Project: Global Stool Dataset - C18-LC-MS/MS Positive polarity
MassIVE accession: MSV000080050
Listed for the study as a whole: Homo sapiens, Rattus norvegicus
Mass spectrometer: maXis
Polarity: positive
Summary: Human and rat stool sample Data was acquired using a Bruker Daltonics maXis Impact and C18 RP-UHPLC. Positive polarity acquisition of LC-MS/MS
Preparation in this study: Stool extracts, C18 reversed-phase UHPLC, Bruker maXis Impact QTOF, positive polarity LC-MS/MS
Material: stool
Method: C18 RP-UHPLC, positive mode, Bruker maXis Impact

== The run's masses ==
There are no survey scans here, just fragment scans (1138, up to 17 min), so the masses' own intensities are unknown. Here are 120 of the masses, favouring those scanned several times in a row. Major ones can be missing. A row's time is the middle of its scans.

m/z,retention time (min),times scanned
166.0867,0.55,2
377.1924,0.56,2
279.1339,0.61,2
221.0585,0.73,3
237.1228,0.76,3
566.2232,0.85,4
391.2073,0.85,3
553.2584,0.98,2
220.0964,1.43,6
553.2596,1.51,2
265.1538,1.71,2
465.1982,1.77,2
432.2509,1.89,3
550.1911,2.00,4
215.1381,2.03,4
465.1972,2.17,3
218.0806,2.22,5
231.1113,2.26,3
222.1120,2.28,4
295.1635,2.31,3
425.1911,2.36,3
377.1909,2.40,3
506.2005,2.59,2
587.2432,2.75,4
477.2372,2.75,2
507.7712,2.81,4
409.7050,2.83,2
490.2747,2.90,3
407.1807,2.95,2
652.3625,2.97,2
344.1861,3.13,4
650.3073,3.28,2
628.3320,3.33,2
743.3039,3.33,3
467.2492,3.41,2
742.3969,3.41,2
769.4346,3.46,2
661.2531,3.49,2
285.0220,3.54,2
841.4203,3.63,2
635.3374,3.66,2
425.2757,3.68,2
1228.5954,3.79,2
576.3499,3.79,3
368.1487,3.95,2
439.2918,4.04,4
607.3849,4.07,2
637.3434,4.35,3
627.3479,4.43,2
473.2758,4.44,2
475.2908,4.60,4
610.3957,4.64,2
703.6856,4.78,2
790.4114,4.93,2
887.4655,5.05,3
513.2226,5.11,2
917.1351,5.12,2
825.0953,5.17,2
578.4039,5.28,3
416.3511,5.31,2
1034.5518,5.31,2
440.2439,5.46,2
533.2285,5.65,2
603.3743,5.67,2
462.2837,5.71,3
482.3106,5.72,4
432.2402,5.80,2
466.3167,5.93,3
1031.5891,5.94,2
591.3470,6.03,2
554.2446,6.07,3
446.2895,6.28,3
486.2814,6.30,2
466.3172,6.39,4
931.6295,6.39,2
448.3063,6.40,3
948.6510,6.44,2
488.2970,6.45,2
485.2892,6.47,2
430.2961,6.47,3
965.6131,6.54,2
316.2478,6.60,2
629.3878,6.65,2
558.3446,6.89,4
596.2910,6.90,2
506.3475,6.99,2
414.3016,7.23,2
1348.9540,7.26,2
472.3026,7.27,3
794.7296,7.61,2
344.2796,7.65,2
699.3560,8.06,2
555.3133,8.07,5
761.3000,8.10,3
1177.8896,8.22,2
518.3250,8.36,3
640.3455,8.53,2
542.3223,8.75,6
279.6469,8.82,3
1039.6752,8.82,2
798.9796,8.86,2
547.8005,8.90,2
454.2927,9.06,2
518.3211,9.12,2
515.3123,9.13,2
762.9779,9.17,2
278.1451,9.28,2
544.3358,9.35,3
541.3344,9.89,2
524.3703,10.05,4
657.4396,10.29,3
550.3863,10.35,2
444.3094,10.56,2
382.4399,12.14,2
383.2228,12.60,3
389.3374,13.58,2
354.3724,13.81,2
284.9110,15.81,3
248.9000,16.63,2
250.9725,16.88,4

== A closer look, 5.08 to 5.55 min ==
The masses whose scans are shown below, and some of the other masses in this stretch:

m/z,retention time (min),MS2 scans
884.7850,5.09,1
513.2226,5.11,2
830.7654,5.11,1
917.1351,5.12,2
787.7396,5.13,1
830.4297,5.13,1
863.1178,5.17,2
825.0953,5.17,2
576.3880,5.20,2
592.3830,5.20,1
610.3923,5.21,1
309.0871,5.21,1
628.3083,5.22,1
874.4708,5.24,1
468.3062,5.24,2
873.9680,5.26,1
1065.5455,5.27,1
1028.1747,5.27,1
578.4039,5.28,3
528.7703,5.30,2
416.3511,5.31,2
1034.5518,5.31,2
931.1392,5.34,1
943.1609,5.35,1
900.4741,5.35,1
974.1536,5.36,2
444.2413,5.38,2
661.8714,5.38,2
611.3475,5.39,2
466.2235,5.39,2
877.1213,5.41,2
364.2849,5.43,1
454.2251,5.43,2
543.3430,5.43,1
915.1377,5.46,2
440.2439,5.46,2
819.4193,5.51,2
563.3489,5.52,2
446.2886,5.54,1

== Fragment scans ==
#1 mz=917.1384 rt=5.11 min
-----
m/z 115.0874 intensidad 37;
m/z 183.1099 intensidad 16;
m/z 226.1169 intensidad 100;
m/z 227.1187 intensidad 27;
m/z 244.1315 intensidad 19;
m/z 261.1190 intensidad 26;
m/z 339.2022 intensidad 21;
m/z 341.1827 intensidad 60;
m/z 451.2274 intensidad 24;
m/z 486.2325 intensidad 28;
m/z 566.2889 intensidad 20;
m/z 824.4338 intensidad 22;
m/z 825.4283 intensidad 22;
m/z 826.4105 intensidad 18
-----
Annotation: Low-mass fragments fit 115.0874 C5H11N2O+. No confident formula. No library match.

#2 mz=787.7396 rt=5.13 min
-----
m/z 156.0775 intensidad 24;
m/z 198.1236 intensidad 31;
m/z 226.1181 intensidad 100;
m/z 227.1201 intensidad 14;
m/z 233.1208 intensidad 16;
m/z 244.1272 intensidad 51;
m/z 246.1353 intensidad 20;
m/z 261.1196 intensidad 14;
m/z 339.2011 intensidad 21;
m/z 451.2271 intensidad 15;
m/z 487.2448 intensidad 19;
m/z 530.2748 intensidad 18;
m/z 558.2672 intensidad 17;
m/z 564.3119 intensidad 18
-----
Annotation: No confident formula. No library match.

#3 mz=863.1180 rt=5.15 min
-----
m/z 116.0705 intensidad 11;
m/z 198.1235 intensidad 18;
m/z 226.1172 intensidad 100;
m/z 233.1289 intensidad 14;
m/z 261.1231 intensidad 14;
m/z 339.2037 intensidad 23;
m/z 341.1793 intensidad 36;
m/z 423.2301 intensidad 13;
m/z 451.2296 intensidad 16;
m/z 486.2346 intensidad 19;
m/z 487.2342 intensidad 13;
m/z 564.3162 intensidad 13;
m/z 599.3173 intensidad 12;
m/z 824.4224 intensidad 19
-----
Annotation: Low-mass fragments fit 116.0705 C5H10NO2+. No confident formula. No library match.

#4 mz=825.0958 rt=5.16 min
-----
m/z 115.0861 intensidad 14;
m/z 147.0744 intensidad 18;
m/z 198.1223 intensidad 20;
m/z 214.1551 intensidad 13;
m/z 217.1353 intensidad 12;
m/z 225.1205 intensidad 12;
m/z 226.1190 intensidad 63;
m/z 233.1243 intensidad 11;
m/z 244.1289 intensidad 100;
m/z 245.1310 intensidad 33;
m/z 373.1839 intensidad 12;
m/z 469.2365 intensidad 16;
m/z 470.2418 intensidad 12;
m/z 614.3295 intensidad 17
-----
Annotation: Low-mass fragments fit 115.0861 C5H11N2O+. No confident formula. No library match.

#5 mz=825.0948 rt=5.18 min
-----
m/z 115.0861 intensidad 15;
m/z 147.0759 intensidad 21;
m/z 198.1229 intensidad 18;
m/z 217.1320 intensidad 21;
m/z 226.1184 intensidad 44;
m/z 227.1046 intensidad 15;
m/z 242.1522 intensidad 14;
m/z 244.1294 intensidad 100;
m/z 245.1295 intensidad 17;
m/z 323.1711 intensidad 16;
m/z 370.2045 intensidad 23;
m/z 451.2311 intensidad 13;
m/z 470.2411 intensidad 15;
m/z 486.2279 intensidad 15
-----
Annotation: Low-mass fragments fit 115.0861 C5H11N2O+. No confident formula. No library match.

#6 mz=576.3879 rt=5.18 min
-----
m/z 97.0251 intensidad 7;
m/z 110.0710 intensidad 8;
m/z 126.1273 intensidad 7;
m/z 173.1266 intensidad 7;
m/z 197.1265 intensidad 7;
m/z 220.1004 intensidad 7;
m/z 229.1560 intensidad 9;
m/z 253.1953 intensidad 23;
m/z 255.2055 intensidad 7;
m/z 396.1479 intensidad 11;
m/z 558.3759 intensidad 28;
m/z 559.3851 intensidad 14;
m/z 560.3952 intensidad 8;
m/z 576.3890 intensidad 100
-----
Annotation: Ion formula probably C33H54NO7+.

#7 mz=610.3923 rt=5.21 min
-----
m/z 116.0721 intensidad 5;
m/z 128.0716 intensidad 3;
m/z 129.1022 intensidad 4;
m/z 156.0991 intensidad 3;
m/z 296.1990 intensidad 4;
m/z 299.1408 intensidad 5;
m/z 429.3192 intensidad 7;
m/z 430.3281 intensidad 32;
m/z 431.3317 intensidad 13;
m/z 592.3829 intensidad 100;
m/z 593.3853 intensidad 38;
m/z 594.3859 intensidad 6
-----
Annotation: Ion C33H56NO9+, likely [M+H]+ of C33H55NO9; structure open. Estimated probability 0.93. Likely class: Steroids and steroid derivatives.
Assigned peaks:
  299.1408: C22H19O+
  429.3192: C24H45O6+
  592.3829: C33H54NO8+

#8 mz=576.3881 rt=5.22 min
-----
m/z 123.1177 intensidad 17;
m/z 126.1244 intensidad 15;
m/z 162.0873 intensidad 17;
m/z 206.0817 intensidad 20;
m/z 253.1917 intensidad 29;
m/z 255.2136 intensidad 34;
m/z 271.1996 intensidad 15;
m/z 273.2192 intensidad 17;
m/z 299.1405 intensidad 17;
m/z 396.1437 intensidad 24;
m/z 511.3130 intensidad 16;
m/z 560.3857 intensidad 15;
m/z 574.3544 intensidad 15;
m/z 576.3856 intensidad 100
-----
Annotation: Ion formula probably C33H54NO7+. This spectrum alone may not be enough to confirm it. Much of the strong signal is not assigned to this ion.

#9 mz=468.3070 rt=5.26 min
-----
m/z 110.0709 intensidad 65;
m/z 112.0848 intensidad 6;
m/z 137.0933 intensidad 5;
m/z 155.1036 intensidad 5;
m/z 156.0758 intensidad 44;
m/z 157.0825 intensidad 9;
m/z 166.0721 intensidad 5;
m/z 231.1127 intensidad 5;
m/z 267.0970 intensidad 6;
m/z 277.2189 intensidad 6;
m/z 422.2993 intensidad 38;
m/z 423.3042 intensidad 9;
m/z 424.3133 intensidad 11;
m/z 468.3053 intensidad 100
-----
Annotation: Ion C24H42N3O6+, likely [M+H]+ of C24H41N3O6; structure open. Estimated probability 0.90.
Assigned peaks:
  110.0709: C5H8N3+
  156.0758: C6H10N3O2+
  231.1127: C13H15N2O2+
  267.0970: C12H15N2O5+
  422.2993: C23H40N3O4+
  424.3133: C23H42N3O4+
  468.3053: C24H42N3O6+ precursor

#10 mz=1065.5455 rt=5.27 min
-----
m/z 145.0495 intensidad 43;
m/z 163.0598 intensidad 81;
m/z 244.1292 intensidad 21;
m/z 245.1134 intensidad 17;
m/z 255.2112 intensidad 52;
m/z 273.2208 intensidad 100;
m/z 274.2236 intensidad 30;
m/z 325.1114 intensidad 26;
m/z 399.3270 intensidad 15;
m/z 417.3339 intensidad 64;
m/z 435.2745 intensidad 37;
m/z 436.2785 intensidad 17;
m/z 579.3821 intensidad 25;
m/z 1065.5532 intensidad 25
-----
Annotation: Tomatoside A, CC(CCC1(O)OC2CC3C4CCC5CC(OC6OC(CO)C(OC7OC(CO)C(O)C(O)C7OC7OC(CO)C(O)C(O)C7O)C(O)C6O)CCC5(C)C4CCC3(C)C2C1C)COC1OC(CO)C(O)C(O)C1O or a close isomer (C51H86O24, [M+H-H2O]+). Estimated probability 0.93.
Assigned peaks:
  145.0495: C6H9O4+
  163.0598: C6H11O5+
  255.2112: C19H27+
  273.2208: C19H29O+
  325.1114: C12H21O10+
  399.3270: C27H43O2+
  417.3339: C27H45O3+
  435.2745: C25H39O6+
  1065.5532: C51H85O23+ precursor

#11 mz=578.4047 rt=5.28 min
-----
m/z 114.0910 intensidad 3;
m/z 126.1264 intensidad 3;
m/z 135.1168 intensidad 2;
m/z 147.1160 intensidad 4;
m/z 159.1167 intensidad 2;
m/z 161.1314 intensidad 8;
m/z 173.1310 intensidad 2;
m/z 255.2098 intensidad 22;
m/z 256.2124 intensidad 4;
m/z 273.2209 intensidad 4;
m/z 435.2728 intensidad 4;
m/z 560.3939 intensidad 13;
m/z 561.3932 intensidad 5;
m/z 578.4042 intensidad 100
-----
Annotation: Tentatively CC1CCC2(NC1)OC1CC3C4CCC5CC(OC6OC(CO)C(O)C(O)C6O)CCC5(C)C4CCC3(C)C1C2C or a related isomer (C33H55NO7, [M+H]+). Estimated probability 0.70.
Assigned peaks:
  114.0910: C6H12NO+
  126.1264: C8H16N+
  135.1168: C10H15+
  147.1160: C11H15+
  159.1167: C12H15+
  161.1314: C12H17+
  173.1310: C13H17+
  255.2098: C19H27+
  273.2209: C19H29O+
  435.2728: C25H39O6+
  560.3939: C33H54NO6+
  578.4042: C33H56NO7+ precursor

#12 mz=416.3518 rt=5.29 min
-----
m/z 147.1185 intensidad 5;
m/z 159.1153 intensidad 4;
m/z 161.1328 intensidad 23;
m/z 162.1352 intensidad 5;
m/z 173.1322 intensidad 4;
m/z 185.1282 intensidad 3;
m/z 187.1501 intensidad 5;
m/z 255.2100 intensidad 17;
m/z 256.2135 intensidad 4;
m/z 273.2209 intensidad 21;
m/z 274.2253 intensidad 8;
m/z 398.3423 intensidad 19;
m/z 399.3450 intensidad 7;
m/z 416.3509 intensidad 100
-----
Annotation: Ion formula C27H46NO2+; adduct and structure open. Possibly formed in the source. Estimated probability 1.00.
Assigned peaks:
  159.1153: C12H15+
  161.1328: C12H17+
  173.1322: C13H17+
  255.2100: C19H27+
  273.2209: C19H29O+
  398.3423: C27H44NO+
  416.3509: C27H46NO2+ precursor

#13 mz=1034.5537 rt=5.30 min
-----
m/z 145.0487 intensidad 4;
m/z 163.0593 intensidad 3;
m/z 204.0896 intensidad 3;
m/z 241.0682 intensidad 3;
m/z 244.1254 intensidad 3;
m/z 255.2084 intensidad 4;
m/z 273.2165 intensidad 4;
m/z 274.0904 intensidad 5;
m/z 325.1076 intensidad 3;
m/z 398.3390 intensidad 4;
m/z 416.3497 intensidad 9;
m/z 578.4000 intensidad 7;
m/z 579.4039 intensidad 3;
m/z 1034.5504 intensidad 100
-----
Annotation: [M+H]+ of C50H83NO21; probably Tomatine, CC1CCC2(NC1)OC1CC3C4CCC5CC(OC6OC(CO)C(OC7OC(CO)C(O)C(OC8OCC(O)C(O)C8O)C7OC7OC(CO)C(O)C(O)C7O)C(O)C6O)CCC5(C)C4CCC3(C)C1C2C or a near isomer. Estimated probability 0.80.
Assigned peaks:
  145.0487: C6H9O4+
  163.0593: C6H11O5+
  244.1254: C19H16+•
  255.2084: C19H27+
  274.0904: C11H16NO7+
  325.1076: C19H17O5+
  398.3390: C27H44NO+
  416.3497: C27H46NO2+
  1034.5504: C50H84NO21+ precursor

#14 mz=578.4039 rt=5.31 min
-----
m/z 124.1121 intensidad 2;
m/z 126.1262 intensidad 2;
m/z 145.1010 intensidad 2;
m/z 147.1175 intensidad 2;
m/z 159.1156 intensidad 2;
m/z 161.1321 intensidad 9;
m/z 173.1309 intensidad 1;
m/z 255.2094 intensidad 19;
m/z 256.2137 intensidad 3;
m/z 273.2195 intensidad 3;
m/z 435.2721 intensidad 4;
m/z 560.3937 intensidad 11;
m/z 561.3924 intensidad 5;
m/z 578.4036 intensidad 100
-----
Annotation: Tentatively CC1CCC2(NC1)OC1CC3C4CCC5CC(OC6OC(CO)C(O)C(O)C6O)CCC5(C)C4CCC3(C)C1C2C or a related isomer (C33H55NO7, [M+H]+). Estimated probability 0.70.
Assigned peaks:
  124.1121: C8H14N+
  145.1010: C11H13+
  147.1175: C11H15+
  159.1156: C12H15+
  161.1321: C12H17+
  173.1309: C13H17+
  255.2094: C19H27+
  273.2195: C19H29O+
  435.2721: C25H39O6+
  560.3937: C33H54NO6+
  578.4036: C33H56NO7+ precursor

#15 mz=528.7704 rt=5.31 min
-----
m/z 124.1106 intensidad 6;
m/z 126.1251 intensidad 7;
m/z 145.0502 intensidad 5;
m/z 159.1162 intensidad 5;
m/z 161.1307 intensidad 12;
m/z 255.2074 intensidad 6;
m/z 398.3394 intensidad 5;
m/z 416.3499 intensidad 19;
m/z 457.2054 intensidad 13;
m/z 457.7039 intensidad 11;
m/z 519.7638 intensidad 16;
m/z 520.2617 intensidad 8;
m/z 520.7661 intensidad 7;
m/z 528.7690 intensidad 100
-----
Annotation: Low-mass fragments fit 159.1162 C12H15+. No confident formula. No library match.

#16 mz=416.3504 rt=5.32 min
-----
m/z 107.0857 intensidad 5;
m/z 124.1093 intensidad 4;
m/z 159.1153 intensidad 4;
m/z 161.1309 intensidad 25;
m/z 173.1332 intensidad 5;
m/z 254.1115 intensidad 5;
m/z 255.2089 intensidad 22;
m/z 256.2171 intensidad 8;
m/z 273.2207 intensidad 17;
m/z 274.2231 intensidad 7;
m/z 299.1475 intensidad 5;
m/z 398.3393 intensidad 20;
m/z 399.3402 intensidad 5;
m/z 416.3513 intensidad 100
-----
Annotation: Ion formula C27H46NO2+; adduct and structure open. Possibly formed in the source. Estimated probability 1.00.
Assigned peaks:
  107.0857: C8H11+
  159.1153: C12H15+
  161.1309: C12H17+
  173.1332: C13H17+
  255.2089: C19H27+
  256.2171: C19H28+•
  273.2207: C19H29O+
  398.3393: C27H44NO+
  416.3513: C27H46NO2+ precursor

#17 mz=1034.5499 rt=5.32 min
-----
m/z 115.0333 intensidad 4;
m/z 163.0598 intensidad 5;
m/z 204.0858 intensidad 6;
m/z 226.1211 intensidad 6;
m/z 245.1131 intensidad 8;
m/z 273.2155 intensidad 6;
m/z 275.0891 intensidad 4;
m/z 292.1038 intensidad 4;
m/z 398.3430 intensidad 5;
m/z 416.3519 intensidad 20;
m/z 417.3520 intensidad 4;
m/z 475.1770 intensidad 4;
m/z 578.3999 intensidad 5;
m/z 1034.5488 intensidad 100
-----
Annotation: Tentatively Tomatine, CC1CCC2(NC1)OC1CC3C4CCC5CC(OC6OC(CO)C(OC7OC(CO)C(O)C(OC8OCC(O)C(O)C8O)C7OC7OC(CO)C(O)C(O)C7O)C(O)C6O)CCC5(C)C4CCC3(C)C1C2C or a related isomer (C50H83NO21, [M+H]+). Estimated probability 0.69.
Assigned peaks:
  163.0598: C6H11O5+
  204.0858: C8H14NO5+
  226.1211: C15H16NO+
  275.0891: C15H15O5+
  292.1038: C11H18NO8+
  398.3430: C27H44NO+
  416.3519: C27H46NO2+
  417.3520: C31H45+
  1034.5488: C50H84NO21+ precursor

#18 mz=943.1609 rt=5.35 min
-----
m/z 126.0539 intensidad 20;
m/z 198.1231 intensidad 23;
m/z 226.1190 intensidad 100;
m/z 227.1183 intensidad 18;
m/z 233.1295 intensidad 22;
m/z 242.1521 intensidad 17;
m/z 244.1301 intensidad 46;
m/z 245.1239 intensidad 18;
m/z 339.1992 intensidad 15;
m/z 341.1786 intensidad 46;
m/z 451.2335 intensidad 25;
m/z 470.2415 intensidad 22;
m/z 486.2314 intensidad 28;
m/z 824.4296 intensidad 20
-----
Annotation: No confident formula. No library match.

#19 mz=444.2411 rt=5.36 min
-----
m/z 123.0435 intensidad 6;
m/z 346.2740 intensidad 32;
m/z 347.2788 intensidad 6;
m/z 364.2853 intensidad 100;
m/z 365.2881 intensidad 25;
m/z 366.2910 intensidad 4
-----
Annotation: Ion formula probably C22H38NO6S+. Estimated probability 0.59.
Assigned peaks:
  123.0435: C7H7O2+
  346.2740: C22H36NO2+
  364.2853: C22H38NO3+

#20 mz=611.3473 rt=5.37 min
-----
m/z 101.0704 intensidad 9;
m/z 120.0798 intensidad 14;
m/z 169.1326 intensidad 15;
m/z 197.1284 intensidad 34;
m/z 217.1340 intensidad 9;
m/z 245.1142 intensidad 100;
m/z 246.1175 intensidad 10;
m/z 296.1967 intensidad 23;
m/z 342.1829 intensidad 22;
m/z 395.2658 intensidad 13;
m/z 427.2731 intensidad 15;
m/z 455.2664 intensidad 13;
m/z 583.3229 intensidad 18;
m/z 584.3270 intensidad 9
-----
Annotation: Low-mass fragments fit 101.0704 C4H9N2O+. No confident formula. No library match.

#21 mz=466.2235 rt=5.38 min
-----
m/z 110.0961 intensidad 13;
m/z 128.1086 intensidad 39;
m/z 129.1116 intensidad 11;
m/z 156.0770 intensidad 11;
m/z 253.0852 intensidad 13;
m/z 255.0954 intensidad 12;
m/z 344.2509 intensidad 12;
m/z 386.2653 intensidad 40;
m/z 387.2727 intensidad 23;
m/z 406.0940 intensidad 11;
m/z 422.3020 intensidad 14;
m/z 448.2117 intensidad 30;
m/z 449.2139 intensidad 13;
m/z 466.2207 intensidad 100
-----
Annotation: Losses from the precursor: H2O to 448.2117, SO3 to 386.2653. Low-mass fragments fit 110.0961 C7H12N+. No confident formula. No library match.

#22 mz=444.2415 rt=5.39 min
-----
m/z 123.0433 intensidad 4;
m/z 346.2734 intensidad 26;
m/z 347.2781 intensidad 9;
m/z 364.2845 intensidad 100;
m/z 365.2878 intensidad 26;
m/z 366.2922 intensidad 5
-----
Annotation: Ion formula probably C22H38NO6S+. Estimated probability 0.59.
Assigned peaks:
  123.0433: C7H7O2+
  346.2734: C22H36NO2+
  364.2845: C22H38NO3+

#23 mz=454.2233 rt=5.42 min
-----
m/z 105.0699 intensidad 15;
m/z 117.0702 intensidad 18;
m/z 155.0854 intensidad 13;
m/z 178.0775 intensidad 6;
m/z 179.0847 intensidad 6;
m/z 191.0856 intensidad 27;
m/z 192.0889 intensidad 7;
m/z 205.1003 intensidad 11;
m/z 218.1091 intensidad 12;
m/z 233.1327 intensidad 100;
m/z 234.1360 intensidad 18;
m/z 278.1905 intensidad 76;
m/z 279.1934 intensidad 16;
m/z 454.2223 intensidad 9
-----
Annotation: [M+H]+ of C26H31NO6, probably C[N+](C)(CCC=C1c2ccccc2CCc2ccccc21)C1OC(C(=O)[O-])C(O)C(O)C1O. Estimated probability 0.76.
Assigned peaks:
  105.0699: C8H9+
  117.0702: C9H9+
  155.0854: C12H11+
  179.0847: C14H11+
  191.0856: C15H11+
  205.1003: C16H13+
  218.1091: C17H14+•
  233.1327: C18H17+
  278.1905: C20H24N+
  454.2223: C26H32NO6+ precursor
Candidates for C26H31NO6 [M+H]+, with the chance of each:
  0.76 C[N+](C)(CCC=C1c2ccccc2CCc2ccccc21)C1OC(C(=O)[O-])C(O)C(O)C1O
  0.24 other

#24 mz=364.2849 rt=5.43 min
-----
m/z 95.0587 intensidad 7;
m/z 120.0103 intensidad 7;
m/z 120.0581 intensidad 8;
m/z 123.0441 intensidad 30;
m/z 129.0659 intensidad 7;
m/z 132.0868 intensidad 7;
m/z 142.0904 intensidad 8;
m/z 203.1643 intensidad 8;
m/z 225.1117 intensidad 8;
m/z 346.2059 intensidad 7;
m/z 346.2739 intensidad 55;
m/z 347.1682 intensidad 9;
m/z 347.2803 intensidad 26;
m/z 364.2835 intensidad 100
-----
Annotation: Ion C22H38NO3+, likely [M+H]+ of C22H37NO3; structure open.

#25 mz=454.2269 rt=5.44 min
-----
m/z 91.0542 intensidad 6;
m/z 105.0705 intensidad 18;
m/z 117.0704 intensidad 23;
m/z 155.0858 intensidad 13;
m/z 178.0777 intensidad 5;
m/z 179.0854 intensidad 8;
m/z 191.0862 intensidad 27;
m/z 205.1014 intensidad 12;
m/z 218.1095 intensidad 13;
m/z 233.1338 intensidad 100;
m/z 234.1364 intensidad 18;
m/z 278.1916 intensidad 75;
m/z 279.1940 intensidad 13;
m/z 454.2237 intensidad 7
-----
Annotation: Low-mass fragments fit 155.0858 C12H11+, 117.0704 C9H9+, 105.0705 C8H9+, 91.0542 C7H7+. No confident formula. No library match.

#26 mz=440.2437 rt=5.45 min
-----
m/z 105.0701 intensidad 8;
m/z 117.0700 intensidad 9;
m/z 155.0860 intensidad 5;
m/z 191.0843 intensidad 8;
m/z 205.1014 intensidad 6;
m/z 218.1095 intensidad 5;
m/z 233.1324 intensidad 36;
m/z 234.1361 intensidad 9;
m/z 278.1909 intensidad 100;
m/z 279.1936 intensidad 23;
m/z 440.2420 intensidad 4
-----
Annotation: Ion formula C26H34NO5+; adduct and structure open. Estimated probability 0.90.
Assigned peaks:
  105.0701: C8H9+
  117.0700: C9H9+
  155.0860: C12H11+
  191.0843: C15H11+
  205.1014: C16H13+
  233.1324: C18H17+
  278.1909: C20H24N+
  440.2420: C26H34NO5+ precursor

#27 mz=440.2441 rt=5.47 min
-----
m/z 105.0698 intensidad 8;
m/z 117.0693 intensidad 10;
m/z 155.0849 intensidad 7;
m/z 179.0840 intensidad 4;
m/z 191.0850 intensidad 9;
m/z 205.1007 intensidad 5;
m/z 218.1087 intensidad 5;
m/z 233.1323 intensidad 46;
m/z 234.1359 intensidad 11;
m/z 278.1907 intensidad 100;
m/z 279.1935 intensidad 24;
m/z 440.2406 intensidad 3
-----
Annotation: Ion formula C26H34NO5+; adduct and structure open. Estimated probability 0.90.
Assigned peaks:
  105.0698: C8H9+
  117.0693: C9H9+
  155.0849: C12H11+
  179.0840: C14H11+
  191.0850: C15H11+
  205.1007: C16H13+
  233.1323: C18H17+
  278.1907: C20H24N+
  440.2406: C26H34NO5+ precursor

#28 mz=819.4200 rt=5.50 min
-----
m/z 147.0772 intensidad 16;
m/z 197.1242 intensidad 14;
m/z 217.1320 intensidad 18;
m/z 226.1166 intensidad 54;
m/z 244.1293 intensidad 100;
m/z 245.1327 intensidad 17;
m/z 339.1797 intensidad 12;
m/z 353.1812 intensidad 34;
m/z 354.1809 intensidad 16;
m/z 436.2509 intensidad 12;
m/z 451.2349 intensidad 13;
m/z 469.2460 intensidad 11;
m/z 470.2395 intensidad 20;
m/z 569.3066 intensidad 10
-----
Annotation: No confident formula. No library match.

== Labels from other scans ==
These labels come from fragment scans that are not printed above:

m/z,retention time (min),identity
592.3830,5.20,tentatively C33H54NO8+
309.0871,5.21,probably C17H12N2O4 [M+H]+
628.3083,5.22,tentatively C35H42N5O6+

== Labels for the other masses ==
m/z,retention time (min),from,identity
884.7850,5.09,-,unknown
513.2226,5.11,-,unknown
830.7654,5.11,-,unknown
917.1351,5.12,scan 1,unknown
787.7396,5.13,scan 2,unknown
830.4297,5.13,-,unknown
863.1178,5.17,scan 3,unknown
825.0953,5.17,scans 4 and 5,unknown
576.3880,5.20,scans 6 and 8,tentatively C33H54NO7+
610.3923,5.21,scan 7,probably C33H55NO9 [M+H]+
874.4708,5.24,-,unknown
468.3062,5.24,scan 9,probably C24H41N3O6 [M+H]+
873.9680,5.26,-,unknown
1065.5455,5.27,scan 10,"Tomatoside A or an isomer, C51H86O24 [M+H-H2O]+"
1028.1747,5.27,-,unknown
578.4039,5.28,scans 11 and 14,"tentatively CC1CCC2(NC1)OC1CC3C4CCC5CC(OC6OC(CO)C(O)C(O)C6O)CCC5(C)C4CCC3(C)C1C2C or an isomer, C33H55NO7 [M+H]+"
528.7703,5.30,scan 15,unknown
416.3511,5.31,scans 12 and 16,C27H46NO2+
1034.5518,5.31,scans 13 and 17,"likely Tomatine or an isomer, C50H83NO21 [M+H]+"
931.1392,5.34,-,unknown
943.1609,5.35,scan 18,unknown
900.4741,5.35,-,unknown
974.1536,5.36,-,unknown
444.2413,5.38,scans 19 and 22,tentatively C22H38NO6S+
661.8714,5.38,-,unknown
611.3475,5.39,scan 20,unknown
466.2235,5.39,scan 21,unknown
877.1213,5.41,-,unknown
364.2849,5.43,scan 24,probably C22H37NO3 [M+H]+
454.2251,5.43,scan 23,"likely C[N+](C)(CCC=C1c2ccccc2CCc2ccccc21)C1OC(C(=O)[O-])C(O)C(O)C1O, C26H31NO6 [M+H]+"
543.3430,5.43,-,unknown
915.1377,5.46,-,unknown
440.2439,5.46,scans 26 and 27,C26H34NO5+
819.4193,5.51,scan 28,unknown
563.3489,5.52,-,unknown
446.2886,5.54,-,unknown